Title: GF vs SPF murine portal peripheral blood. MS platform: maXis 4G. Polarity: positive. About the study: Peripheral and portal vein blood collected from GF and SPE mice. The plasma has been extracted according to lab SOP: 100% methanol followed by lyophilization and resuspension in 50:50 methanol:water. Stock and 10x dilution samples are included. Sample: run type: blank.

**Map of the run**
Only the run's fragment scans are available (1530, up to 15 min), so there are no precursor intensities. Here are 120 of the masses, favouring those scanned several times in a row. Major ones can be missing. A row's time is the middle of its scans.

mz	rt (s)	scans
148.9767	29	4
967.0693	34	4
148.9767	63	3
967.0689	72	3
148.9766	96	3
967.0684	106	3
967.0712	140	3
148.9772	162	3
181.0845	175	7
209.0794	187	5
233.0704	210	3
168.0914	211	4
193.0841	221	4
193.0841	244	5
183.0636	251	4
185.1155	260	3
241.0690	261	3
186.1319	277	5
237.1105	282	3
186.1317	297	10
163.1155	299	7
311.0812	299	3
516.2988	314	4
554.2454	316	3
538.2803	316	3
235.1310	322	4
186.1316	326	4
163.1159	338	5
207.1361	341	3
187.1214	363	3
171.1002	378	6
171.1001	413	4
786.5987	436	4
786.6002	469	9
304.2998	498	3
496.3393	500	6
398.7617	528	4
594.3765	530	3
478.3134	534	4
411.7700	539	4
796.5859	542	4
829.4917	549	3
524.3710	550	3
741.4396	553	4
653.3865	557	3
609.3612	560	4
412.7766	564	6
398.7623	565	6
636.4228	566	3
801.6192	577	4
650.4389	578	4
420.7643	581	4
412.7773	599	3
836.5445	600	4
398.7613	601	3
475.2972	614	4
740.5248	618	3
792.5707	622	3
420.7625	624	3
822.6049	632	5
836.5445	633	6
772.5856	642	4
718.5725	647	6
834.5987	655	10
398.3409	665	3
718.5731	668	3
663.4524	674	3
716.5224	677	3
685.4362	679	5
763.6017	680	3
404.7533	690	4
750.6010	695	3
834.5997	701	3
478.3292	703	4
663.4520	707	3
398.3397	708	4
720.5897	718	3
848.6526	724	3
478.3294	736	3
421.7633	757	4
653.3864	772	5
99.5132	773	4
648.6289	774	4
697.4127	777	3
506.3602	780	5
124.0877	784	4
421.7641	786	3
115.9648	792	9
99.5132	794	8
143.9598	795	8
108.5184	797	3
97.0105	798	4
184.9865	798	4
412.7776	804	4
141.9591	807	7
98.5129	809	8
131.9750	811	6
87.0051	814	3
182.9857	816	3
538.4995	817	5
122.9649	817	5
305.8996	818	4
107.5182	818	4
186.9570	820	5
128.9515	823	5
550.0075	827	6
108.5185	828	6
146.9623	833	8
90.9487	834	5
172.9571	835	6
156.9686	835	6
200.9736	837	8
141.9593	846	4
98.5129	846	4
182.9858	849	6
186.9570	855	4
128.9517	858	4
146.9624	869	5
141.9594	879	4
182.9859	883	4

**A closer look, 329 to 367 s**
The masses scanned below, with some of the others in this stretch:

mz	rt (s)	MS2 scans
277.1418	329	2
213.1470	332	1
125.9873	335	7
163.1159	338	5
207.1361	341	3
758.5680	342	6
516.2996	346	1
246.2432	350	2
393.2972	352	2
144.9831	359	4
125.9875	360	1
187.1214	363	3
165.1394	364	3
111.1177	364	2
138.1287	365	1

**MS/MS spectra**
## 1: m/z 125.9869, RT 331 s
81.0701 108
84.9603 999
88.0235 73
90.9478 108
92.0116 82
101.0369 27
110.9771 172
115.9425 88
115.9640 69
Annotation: Reads as calcium adduct ion (CaC3H4NO2+). A better scan would help confirm this.

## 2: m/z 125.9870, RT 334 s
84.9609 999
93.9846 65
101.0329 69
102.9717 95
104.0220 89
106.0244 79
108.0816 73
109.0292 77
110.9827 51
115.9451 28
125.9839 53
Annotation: Reads as inorganic or metal-containing ion. A better scan would help confirm this.

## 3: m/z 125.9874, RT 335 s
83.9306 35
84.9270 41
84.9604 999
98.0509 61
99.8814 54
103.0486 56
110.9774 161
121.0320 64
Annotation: Reads as inorganic or metal-containing ion. A better scan would help confirm this.

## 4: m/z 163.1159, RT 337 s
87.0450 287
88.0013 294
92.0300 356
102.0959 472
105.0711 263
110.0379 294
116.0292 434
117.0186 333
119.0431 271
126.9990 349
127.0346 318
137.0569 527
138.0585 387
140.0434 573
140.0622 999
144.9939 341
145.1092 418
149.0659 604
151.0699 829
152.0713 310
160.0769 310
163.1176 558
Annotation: No confident formula. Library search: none.

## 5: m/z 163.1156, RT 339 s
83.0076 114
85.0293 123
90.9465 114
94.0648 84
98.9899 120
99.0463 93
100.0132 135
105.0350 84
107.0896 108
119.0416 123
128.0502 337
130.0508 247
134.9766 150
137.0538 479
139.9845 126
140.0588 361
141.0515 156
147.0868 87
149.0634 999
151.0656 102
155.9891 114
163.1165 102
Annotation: No confident formula. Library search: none.

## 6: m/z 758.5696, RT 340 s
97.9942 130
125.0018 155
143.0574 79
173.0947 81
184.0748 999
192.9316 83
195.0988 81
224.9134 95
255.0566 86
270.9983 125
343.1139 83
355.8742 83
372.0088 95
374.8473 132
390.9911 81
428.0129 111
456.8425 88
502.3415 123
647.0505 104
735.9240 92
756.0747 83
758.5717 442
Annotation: [M+H]+ of PC 34:2, C42H80NO8P (rule-based lipid annotation).
Annotated peaks: 184.0748 C5H15NO4P+ | 758.5717 C42H81NO8P+ precursor

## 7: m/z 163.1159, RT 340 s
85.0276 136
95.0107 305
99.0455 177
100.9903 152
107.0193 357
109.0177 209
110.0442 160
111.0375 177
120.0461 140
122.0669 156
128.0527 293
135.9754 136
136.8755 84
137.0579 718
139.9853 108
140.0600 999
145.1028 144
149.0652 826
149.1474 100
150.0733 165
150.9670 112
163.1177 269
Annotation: No confident formula. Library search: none.

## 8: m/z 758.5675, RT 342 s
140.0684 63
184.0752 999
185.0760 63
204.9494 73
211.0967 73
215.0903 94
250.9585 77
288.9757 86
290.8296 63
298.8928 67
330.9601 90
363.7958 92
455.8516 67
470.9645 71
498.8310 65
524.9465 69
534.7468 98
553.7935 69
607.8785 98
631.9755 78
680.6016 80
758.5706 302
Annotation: Level 3: PC 34:2 | C42H80NO8P | [M+H]+. Sum composition; the individual chains are not resolved.
Annotated peaks: 184.0752 C5H15NO4P+ | 211.0967 C11H15O4+ | 758.5706 C42H81NO8P+ precursor

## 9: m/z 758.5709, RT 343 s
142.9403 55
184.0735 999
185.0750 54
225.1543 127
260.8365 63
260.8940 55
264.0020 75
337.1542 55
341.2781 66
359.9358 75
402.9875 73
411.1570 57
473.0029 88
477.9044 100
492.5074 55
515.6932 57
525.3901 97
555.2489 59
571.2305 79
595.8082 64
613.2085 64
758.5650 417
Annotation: phosphatidylcholine; PC 34:2; C42H80NO8P; [M+H]+. Only the total of carbons and double bonds is known.
Annotated peaks: 184.0735 C5H15NO4P+

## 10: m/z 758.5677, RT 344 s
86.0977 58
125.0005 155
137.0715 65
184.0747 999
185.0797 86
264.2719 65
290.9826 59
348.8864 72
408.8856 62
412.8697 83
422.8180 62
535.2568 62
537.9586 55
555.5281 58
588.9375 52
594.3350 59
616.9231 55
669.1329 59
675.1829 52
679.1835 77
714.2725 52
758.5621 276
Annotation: Fragments are those of a phosphatidylcholine. Mass fits PC 34:2, C42H80NO8P, as [M+H]+.
Annotated peaks: 86.0977 C5H12N+ | 125.0005 C2H6O4P+ | 184.0747 C5H15NO4P+

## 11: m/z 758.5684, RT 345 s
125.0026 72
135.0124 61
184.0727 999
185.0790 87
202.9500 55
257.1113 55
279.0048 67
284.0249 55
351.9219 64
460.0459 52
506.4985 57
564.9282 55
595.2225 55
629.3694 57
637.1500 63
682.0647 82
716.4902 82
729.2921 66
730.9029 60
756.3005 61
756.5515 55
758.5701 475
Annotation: The ion is C42H81NO8P+.

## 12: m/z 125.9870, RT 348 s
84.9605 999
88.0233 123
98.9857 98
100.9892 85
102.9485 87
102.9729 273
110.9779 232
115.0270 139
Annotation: Reads as inorganic or metal-containing ion.

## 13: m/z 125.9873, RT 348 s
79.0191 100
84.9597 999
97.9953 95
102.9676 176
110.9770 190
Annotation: Reads as inorganic or metal-containing ion.

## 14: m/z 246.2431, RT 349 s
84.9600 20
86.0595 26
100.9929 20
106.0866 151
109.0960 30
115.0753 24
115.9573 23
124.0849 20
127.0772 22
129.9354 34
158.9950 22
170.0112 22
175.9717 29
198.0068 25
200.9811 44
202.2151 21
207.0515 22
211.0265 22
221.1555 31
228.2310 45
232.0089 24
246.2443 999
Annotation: The ion is C14H32NO2+.

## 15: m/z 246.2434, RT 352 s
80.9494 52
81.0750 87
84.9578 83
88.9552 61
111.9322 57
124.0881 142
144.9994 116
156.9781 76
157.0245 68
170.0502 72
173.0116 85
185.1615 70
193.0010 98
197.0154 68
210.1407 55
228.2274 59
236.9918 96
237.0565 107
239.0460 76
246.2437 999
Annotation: The ion is C14H32NO2+. A better scan would help confirm this.

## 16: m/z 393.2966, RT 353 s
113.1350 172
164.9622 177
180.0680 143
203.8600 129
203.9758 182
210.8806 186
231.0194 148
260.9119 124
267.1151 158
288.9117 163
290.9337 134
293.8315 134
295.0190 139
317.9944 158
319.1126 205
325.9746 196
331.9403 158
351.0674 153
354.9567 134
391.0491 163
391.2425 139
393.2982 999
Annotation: Best ion formula, uncertain: C22H42NaO4+. This ion alone may not settle the call. Some main peaks are unassigned, so the spectrum may be mixed.

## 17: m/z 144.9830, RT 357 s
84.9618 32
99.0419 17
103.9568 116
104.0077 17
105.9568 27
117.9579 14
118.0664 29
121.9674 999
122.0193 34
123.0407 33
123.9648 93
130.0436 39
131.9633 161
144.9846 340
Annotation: Reads as inorganic or metal-containing ion.

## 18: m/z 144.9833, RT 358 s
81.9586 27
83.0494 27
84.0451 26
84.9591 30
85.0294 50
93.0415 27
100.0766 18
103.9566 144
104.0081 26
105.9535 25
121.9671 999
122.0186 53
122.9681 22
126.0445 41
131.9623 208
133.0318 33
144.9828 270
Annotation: Reads as chromium adduct ion (CrC2H7NO3+).

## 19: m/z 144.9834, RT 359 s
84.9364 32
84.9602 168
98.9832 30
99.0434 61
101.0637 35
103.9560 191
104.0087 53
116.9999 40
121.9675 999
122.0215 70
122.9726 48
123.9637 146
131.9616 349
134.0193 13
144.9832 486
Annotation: Reads as inorganic or metal-containing ion.

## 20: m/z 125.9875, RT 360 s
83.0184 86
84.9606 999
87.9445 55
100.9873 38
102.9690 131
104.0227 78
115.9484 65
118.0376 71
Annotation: Best ion formula, uncertain: C3H6Cl2N+. A better scan would help confirm this.
Annotated peaks: 84.9606 CH3Cl2+

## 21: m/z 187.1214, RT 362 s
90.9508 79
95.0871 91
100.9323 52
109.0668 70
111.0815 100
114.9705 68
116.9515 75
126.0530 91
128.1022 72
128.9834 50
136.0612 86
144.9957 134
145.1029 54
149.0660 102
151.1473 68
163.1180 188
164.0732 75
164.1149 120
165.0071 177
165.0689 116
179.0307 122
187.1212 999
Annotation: The ion is C10H16N2Na+. This ion alone may not settle the call.

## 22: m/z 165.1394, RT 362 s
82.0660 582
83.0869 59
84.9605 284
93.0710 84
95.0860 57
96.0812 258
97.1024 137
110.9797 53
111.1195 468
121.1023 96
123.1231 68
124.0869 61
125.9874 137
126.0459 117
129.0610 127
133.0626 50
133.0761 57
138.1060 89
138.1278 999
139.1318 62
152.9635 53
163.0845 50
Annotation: Likely formula C10H16N2 ([M+H]+, ion C10H17N2+).
Annotated peaks: 82.0660 C5H8N+ | 83.0869 C6H11+ | 93.0710 C7H9+ | 95.0860 C7H11+ | 96.0812 C6H10N+ | 97.1024 C7H13+ | 121.1023 C9H13+ | 138.1278 C9H16N+

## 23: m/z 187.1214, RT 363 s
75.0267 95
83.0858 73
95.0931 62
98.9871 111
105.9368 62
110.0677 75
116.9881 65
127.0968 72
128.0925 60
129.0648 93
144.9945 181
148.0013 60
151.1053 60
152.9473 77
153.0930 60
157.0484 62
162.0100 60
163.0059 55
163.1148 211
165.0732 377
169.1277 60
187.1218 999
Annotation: Elutes with scan 22, and together they fit one molecule, C10H16N2, as [M+H]+ there and [M+Na]+ here. So this ion is probably C10H16N2Na+.

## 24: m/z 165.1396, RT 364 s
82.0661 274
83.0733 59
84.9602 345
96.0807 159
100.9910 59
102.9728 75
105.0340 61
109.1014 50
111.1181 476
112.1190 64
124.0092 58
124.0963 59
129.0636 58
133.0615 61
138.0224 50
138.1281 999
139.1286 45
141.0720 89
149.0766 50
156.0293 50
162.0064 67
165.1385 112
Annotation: Best ion formula, uncertain: C10H17N2+. This spectrum alone may not be enough to confirm it.
Annotated peaks: 82.0661 C5H8N+ | 96.0807 C6H10N+ | 109.1014 C8H13+ | 111.1181 C8H15+ | 138.1281 C9H16N+ | 165.1385 C10H17N2+ precursor
Structure candidates for C10H16N2 [M+H]+, most likely first: 2,5-diisocyano-2,5-dimethylhexane, [C-]#[N+]C(C)(C)CCC(C)(C)[N+]#[C-] 0.22 | 1,8-diisocyanooctane, [C-]#[N+]CCCCCCCC[N+]#[C-] 0.10 | 2,2,5,5-tetramethylhexanedinitrile, CC(C)(C#N)CCC(C)(C)C#N 0.07 | 2,5-diisocyano-2,4-dimethylhexane, [C-]#[N+]C(C)C(C)CC(C)(C)[N+]#[C-] 0.03 | none of these 0.58

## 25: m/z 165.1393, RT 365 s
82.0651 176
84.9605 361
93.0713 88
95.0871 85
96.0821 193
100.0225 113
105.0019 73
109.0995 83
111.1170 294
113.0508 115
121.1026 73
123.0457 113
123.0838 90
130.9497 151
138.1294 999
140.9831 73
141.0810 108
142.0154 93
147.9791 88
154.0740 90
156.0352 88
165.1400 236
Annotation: Likely formula C10H16N2 ([M+H]+, ion C10H17N2+). A better scan would help confirm this.
Annotated peaks: 82.0651 C5H8N+ | 93.0713 C7H9+ | 95.0871 C7H11+ | 96.0821 C6H10N+ | 111.1170 C8H15+ | 121.1026 C9H13+ | 138.1294 C9H16N+ | 165.1400 C10H17N2+ precursor

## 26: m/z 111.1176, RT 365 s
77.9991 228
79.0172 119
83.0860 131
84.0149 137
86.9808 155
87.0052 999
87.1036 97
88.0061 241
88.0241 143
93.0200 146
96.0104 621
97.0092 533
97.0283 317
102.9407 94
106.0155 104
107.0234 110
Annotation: Best ion formula, uncertain: C8H15+. May be an in-source fragment. Some main peaks are unassigned, so the spectrum may be mixed.

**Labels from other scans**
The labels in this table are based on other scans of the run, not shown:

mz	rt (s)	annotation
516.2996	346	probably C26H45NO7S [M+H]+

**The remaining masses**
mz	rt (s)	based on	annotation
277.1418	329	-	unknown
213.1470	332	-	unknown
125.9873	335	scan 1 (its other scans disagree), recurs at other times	probably a calcium adduct ion (perhaps background, or a peak's tail)
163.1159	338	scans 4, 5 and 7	unknown
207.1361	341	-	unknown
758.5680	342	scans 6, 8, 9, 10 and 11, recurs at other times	PC 34:2, C42H80NO8P [M+H]+ (perhaps background, or a peak's tail)
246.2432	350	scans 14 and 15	probably C14H32NO2+
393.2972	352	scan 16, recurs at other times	tentatively C22H42NaO4+ (the spectrum may be mixed) (perhaps background, or a peak's tail)
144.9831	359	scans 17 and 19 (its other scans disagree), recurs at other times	probably an inorganic or metal-containing ion (perhaps background, or a peak's tail)
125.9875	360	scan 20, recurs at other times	tentatively C3H6Cl2N+ (perhaps background, or a peak's tail)
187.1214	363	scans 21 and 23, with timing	probably [M+Na]+ of the molecule that gives 165.1394 (C10H16N2)
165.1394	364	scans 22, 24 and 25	probably C10H16N2 [M+H]+
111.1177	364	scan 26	tentatively C8H15+ (the spectrum may be mixed)
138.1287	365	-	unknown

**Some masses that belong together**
- At 364 s, 2 masses probably come from one molecule, C10H16N2: 165.1394 [M+H]+ and 187.1214 [M+Na]+.